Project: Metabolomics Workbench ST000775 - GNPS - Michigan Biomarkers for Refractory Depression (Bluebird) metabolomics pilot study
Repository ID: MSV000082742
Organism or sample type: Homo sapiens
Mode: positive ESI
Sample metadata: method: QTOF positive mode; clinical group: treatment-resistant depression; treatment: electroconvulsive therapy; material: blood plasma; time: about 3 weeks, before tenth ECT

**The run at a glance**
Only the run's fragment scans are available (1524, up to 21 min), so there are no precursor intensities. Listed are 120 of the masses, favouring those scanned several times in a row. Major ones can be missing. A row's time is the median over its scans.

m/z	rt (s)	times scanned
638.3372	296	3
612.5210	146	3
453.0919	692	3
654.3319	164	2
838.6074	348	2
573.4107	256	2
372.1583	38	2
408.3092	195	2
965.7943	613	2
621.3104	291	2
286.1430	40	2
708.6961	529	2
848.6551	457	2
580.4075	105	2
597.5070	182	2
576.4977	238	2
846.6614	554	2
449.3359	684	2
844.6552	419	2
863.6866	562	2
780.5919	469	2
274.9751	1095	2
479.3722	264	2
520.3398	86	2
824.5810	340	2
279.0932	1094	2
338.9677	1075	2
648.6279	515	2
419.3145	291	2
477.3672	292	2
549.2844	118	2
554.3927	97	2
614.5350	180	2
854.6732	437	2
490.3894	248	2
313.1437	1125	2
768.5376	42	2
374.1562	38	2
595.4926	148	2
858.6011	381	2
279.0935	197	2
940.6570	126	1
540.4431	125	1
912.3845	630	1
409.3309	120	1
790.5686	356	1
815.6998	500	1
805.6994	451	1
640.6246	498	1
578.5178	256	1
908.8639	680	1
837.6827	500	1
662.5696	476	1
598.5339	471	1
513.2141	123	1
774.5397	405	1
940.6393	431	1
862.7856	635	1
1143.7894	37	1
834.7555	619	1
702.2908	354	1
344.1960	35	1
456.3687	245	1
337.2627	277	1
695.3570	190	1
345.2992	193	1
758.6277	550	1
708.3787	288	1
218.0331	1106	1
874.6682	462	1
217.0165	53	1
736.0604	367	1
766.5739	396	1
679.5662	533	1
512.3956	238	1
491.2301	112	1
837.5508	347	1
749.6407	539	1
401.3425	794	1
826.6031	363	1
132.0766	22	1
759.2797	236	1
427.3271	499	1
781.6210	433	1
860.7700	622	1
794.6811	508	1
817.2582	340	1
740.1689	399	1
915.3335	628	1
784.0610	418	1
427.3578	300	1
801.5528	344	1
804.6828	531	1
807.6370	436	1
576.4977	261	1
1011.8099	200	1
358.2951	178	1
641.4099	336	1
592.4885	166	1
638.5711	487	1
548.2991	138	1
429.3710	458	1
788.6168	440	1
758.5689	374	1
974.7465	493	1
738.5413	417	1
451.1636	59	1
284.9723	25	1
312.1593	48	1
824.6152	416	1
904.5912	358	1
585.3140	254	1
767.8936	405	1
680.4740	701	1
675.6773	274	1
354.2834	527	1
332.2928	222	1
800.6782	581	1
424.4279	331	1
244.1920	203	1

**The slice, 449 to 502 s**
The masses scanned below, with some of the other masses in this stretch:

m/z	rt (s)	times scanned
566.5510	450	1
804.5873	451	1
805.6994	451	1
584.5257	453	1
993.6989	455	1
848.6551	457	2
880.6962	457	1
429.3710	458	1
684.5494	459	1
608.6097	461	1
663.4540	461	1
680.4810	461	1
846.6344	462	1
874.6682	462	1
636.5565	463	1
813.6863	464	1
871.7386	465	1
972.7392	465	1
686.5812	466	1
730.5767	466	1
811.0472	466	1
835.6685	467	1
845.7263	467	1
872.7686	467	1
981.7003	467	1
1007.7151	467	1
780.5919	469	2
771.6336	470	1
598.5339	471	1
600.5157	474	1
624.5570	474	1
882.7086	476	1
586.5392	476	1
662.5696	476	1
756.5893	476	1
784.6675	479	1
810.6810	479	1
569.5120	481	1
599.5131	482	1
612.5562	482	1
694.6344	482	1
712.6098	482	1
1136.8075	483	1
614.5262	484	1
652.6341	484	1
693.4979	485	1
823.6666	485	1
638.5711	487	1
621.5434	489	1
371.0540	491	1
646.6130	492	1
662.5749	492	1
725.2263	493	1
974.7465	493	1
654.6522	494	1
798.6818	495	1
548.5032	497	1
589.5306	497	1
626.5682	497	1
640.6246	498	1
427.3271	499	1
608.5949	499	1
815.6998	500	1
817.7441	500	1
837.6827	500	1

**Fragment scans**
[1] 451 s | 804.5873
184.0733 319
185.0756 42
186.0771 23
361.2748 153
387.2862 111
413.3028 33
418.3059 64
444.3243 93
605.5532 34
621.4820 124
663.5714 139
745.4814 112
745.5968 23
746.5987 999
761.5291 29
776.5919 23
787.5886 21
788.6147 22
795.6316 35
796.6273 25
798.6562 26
Tentative composition C47H83NO7P+. (p = 0.86).
Peak formulas, by exact mass:
  184.0733 = C5H15NO4P+
  361.2748 = C23H37O3+
  444.3243 = C24H47NO4P+
  663.5714 = C45H75O3+
  746.5987 = C46H83O5P+•

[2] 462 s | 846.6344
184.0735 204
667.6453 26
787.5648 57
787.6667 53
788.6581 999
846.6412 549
Tentative composition C48H90NNaO7P+. Another ion of the same compound would help confirm this. Some main peaks are unassigned, so the spectrum may be mixed.

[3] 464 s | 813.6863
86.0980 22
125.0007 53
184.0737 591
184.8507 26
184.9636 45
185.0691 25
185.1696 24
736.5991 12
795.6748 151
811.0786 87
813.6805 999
[M+H]+ of SM 42:2;O2, C47H93N2O6P (rule-based lipid annotation). Only the total of carbons and double bonds is known.
Peak formulas, by exact mass:
  125.0007 = C2H6O4P+
  184.0737 = C5H15NO4P+
  185.0691 = C4H14N2O4P+
  795.6748 = C47H92N2O5P+ (H2O lost)
  813.6805 = C47H94N2O6P+ precursor

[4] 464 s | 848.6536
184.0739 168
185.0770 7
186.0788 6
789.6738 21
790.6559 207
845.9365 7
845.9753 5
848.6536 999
Level 3: PC O-42:6 | C50H90NO7P | [M+H]+.
Peak formulas, by exact mass:
  184.0739 = C5H15NO4P+
  848.6536 = C50H91NO7P+ precursor

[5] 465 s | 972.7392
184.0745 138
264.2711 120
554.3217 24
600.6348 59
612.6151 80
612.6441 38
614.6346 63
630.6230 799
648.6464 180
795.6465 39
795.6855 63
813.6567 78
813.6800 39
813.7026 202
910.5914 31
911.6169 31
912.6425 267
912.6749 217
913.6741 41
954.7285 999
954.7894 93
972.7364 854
Ion C54H102NO13+, likely [M+H]+ of C54H101NO13; structure open. A better scan would help confirm this. (p = 0.86).
Peak formulas, by exact mass:
  630.6230 = C42H80NO2+
  795.6855 = C52H91O5+
  813.7026 = C52H93O6+
  912.6749 = C51H94NO12+ (C3H8O lost)
  954.7285 = C54H100NO12+ (H2O lost)
  972.7364 = C54H102NO13+ precursor

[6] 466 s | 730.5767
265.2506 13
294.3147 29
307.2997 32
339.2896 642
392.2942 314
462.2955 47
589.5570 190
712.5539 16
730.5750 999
A weak lead: PE O-36:2, C41H80NO7P, [M+H]+. (p = 0.55).
Peak formulas, by exact mass:
  294.3147 = C20H40N+
  307.2997 = C21H39O+
  339.2896 = C21H39O3+
  589.5570 = C39H73O3+
  730.5750 = C41H81NO7P+ precursor

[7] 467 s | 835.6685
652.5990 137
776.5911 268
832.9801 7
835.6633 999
Elutes with scan 3, and together they fit one molecule, C47H93N2O6P, as [M+H]+ there and [M+Na]+ here. [M+Na]+ of SM 42:2;O2, C47H93N2O6P. (p = 0.95).
Peak formulas, by exact mass:
  776.5911 = C44H84NNaO6P+ (C3H9N lost)
  835.6633 = C47H93N2NaO6P+ precursor

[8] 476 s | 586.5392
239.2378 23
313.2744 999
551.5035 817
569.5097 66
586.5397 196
Lipid: DG 16:0_16:0 (C35H68O5, [M+NH4]+).
Peak formulas, by exact mass:
  313.2744 = C19H37O3+
  551.5035 = C35H67O4+ (H2O + NH3 lost)
  586.5397 = C35H72NO5+ precursor

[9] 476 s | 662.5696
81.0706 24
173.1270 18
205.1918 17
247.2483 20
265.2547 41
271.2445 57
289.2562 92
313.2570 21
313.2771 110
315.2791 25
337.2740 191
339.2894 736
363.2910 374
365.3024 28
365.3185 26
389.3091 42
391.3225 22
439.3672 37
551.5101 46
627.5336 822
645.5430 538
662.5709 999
Fragments are those of a diacylglycerol. Mass fits DG 18:1_20:3, C41H72O5, as [M+NH4]+. Double-bond positions are not determined.
Peak formulas, by exact mass:
  313.2771 = C22H35N+•
  337.2740 = C21H37O3+
  339.2894 = C21H39O3+
  363.2910 = C23H39O3+
  627.5336 = C41H71O4+ (H2O + NH3 lost)
  662.5709 = C41H76NO5+ precursor

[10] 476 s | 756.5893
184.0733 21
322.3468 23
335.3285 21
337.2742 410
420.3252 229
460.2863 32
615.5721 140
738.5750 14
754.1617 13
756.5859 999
Neutral losses: C2H8NO4P to 615.5721. Tentative formulas, best first: C41H84NNaO7P+, score 0.11. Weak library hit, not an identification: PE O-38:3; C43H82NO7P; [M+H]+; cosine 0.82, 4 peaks.

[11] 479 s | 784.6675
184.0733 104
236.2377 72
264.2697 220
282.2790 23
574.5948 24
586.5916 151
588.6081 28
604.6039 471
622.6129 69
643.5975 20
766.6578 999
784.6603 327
Ion C46H90NO8+, likely [M+H]+ of C46H89NO8; structure open. (p = 1.00). Likely class: Sphingolipids.
Peak formulas, by exact mass:
  236.2377 = C16H30N+
  264.2697 = C18H34N+
  586.5916 = C40H76NO+
  604.6039 = C40H78NO2+
  622.6129 = C40H80NO3+
  766.6578 = C46H88NO7+ (H2O lost)
  784.6603 = C46H90NO8+ precursor

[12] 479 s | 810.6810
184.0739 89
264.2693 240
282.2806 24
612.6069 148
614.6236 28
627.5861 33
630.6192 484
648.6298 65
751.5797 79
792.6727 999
A weak lead: HexCer 42:2;O2, C48H91NO8, [M+H]+. (p = 0.55).
Peak formulas, by exact mass:
  264.2693 = C18H34N+
  630.6192 = C42H80NO2+
  648.6298 = C42H82NO3+
  792.6727 = C48H90NO7+ (H2O lost)

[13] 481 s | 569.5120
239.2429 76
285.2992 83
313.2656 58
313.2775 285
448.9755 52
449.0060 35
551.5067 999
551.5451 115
Comes out with scan 8, and the two masses fit one molecule, C35H68O5, as [M+NH4]+ there and [M+H]+ here. Without that clue: Tentative formulas, best first: C35H69O5+, score 0.15. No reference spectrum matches.

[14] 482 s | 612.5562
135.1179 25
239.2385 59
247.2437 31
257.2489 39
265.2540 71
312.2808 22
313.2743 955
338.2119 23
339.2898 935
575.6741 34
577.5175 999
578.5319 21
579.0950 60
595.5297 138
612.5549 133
Lipid: DG 16:0_18:1 (C37H70O5, [M+NH4]+).
Peak formulas, by exact mass:
  239.2385 = C16H31O+
  265.2540 = C18H33O+
  313.2743 = C19H37O3+
  339.2898 = C21H39O3+
  577.5175 = C37H69O4+ (H2O + NH3 lost)
  595.5297 = C37H71O5+ (NH3 lost)
  612.5549 = C37H74NO5+ precursor

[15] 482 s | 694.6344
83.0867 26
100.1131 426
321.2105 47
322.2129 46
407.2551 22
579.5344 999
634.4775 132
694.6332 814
Tentative composition C43H84NO5+. (p = 0.70).
Peak formulas, by exact mass:
  100.1131 = C6H14N+
  579.5344 = C37H71O4+
  694.6332 = C43H84NO5+ precursor

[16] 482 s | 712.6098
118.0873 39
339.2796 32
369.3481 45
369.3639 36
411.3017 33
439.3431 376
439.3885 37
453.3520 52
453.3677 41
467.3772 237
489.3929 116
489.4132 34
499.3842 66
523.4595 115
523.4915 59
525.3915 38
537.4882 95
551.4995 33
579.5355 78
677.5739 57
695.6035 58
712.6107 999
Neutral losses: H2O + NH3 to 677.5739. Small ions: 118.0873 C5H12NO2+. No confident formula. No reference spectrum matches.

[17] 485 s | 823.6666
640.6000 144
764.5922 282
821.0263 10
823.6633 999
[M+Na]+ of SM 41:1;O2, C46H93N2O6P. (p = 0.95).
Peak formulas, by exact mass:
  640.6000 = C41H79NNaO2+
  764.5922 = C43H84NNaO6P+ (C3H9N lost)
  823.6633 = C46H93N2NaO6P+ precursor

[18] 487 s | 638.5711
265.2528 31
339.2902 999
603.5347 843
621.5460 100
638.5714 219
DG 18:1_18:1, C39H72O5, [M+NH4]+; diacylglycerol by its class-specific fragments.
Peak formulas, by exact mass:
  339.2902 = C21H39O3+
  603.5347 = C39H71O4+ (H2O + NH3 lost)
  621.5460 = C39H73O5+ (NH3 lost)
  638.5714 = C39H76NO5+ precursor

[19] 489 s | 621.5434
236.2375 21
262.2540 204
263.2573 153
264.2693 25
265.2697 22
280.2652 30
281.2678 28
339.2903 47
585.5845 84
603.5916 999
Appears at about the same time as scan 18, and the two masses fit one molecule, C39H72O5, as [M+NH4]+ there and [M+H]+ here. So this ion is probably C39H73O5+.

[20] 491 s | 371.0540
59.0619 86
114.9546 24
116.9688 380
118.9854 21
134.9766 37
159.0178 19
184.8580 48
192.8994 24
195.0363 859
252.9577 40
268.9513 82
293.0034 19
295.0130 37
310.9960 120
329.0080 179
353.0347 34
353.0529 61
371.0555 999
Likely metal adduct ion. (p = 0.78)

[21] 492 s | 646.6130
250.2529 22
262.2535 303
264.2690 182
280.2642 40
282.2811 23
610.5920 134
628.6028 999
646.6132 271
Ion C42H80NO3+, likely [M+H]+ of C42H79NO3; structure open. (p = 0.99). Likely class: Sphingolipids.
Peak formulas, by exact mass:
  262.2535 = C18H32N+
  264.2690 = C18H34N+
  610.5920 = C42H76NO+ (2 H2O lost)
  628.6028 = C42H78NO2+ (H2O lost)
  646.6132 = C42H80NO3+ precursor

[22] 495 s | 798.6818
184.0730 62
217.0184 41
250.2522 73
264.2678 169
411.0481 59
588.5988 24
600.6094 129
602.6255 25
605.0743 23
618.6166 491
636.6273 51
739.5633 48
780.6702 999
Ion C47H92NO8+, likely [M+H]+ of C47H91NO8; structure open. (p = 1.00). Likely class: Sphingolipids.
Peak formulas, by exact mass:
  250.2522 = C17H32N+
  264.2678 = C18H34N+
  600.6094 = C41H78NO+
  618.6166 = C41H80NO2+
  636.6273 = C41H82NO3+
  780.6702 = C47H90NO7+ (H2O lost)

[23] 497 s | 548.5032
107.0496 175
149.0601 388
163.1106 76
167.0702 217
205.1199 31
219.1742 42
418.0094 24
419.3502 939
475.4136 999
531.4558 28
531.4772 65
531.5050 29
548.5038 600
Likely Irganox 1076, CCCCCCCCCCCCCCCCCCOC(=O)CCc1cc(C(C)(C)C)c(O)c(C(C)(C)C)c1 or a close isomer (C35H62O3, [M+NH4]+). (p = 0.77).
Peak formulas, by exact mass:
  107.0496 = C7H7O+
  149.0601 = C9H9O2+
  167.0702 = C9H11O3+
  219.1742 = C15H23O+
  475.4136 = C31H55O3+ (C4H11N lost)
  531.4772 = C35H63O3+ (NH3 lost)
  548.5038 = C35H66NO3+ precursor

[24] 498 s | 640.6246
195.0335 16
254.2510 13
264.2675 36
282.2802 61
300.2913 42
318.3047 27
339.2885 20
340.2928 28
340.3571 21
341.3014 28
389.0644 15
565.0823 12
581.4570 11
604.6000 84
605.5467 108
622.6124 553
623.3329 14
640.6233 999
A weak lead: Cer 40:0;O3, C40H81NO4, [M+H]+. (p = 0.65).
Peak formulas, by exact mass:
  282.2802 = C18H36NO+
  300.2913 = C18H38NO2+
  622.6124 = C40H80NO3+ (H2O lost)
  640.6233 = C40H82NO4+ precursor

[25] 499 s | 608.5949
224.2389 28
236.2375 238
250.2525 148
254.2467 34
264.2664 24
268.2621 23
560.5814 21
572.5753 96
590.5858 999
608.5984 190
A weak lead: Cer 39:1;O2, C39H77NO3, [M+H]+. (p = 0.62).
Peak formulas, by exact mass:
  236.2375 = C16H30N+
  250.2525 = C17H32N+
  572.5753 = C39H74NO+ (2 H2O lost)
  590.5858 = C39H76NO2+ (H2O lost)
  608.5984 = C39H78NO3+ precursor

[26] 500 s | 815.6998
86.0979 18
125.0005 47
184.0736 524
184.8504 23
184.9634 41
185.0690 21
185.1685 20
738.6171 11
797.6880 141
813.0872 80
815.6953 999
Level 3: SM 42:1;O2 | C47H95N2O6P | [M+H]+.
Peak formulas, by exact mass:
  125.0005 = C2H6O4P+
  184.0736 = C5H15NO4P+
  797.6880 = C47H94N2O5P+ (H2O lost)
  815.6953 = C47H96N2O6P+ precursor

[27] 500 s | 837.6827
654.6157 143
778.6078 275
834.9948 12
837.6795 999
Elutes with scan 26, and the two masses fit one molecule, C47H95N2O6P, as [M+H]+ there and [M+Na]+ here. Likely the lipid SM 42:1;O2 (C47H95N2O6P, [M+Na]+). (p = 0.84).
Peak formulas, by exact mass:
  654.6157 = C42H81NNaO2+
  778.6078 = C44H86NNaO6P+ (C3H9N lost)
  837.6795 = C47H95N2NaO6P+ precursor

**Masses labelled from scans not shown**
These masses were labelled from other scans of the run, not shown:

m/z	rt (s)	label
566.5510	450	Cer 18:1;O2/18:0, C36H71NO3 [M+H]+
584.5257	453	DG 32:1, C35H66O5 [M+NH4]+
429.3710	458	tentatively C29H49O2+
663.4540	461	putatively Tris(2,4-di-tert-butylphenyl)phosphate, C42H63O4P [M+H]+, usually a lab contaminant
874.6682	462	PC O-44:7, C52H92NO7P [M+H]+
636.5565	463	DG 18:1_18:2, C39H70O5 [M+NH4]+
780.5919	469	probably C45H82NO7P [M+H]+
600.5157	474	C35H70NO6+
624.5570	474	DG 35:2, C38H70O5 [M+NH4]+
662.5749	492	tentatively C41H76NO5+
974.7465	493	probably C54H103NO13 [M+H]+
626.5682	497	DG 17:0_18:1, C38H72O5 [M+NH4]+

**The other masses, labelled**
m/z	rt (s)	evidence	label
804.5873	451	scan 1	tentatively C47H83NO7P+
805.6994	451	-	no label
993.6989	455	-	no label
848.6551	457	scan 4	PC O-42:6, C50H90NO7P [M+H]+
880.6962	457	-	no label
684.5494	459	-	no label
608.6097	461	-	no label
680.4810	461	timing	probably [M+NH4]+ of the molecule that gives 663.4540 (putatively Tris(2,4-di-tert-butylphenyl)phosphate), usually a lab contaminant
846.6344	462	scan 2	tentatively C48H90NNaO7P+ (the spectrum may be mixed)
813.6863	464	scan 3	SM 42:2;O2, C47H93N2O6P [M+H]+
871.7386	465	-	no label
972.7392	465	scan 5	probably C54H101NO13 [M+H]+
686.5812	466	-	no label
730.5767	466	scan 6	tentatively PE O-36:2, C41H80NO7P [M+H]+
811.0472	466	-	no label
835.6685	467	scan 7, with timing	probably [M+Na]+ of the molecule that gives 813.6863 (SM 42:2;O2)
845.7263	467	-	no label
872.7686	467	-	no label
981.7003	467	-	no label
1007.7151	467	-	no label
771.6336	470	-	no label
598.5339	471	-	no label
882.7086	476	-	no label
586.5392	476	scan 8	DG 16:0_16:0, C35H68O5 [M+NH4]+
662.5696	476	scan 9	DG 18:1_20:3, C41H72O5 [M+NH4]+
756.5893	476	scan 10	no label
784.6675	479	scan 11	probably C46H89NO8 [M+H]+
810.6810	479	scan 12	tentatively HexCer 42:2;O2, C48H91NO8 [M+H]+
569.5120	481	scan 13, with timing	probably [M+H]+ of the molecule that gives 586.5392 (DG 16:0_16:0)
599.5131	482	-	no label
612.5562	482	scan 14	DG 16:0_18:1, C37H70O5 [M+NH4]+
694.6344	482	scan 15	tentatively C43H84NO5+
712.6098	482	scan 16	no label
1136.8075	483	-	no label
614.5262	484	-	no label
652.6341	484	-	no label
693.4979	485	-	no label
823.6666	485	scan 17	SM 41:1;O2, C46H93N2O6P [M+Na]+
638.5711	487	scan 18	DG 18:1_18:1, C39H72O5 [M+NH4]+
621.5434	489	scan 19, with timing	probably [M+H]+ of the molecule that gives 638.5711 (DG 18:1_18:1)
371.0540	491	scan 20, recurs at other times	probably a metal adduct ion (perhaps background, or a peak's tail)
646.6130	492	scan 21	probably C42H79NO3 [M+H]+
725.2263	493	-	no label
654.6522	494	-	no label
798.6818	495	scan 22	probably C47H91NO8 [M+H]+
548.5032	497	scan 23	likely Irganox 1076 or an isomer, C35H62O3 [M+NH4]+, usually a lab contaminant
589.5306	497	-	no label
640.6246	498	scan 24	tentatively Cer 40:0;O3, C40H81NO4 [M+H]+
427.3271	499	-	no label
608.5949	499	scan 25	tentatively Cer 39:1;O2, C39H77NO3 [M+H]+
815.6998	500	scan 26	SM 42:1;O2, C47H95N2O6P [M+H]+
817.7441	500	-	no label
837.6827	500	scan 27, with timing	probably [M+Na]+ of the molecule that gives 815.6998 (SM 42:1;O2)

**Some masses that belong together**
- At 461 s, 2 masses probably come from one molecule, putatively Tris(2,4-di-tert-butylphenyl)phosphate (C42H63O4P), usually a lab contaminant: 663.4540 [M+H]+ and 680.4810 [M+NH4]+.
- At 464 s, 2 masses probably come from one molecule, SM 42:2;O2 (C47H93N2O6P): 813.6863 [M+H]+ and 835.6685 [M+Na]+.
- At 476 s, 2 masses probably come from one molecule, DG 16:0_16:0 (C35H68O5): 586.5392 [M+NH4]+ and 569.5120 [M+H]+.
- At 487 s, 2 masses probably come from one molecule, DG 18:1_18:1 (C39H72O5): 638.5711 [M+NH4]+ and 621.5434 [M+H]+.
- At 500 s, 2 masses probably come from one molecule, SM 42:1;O2 (C47H95N2O6P): 815.6998 [M+H]+ and 837.6827 [M+Na]+.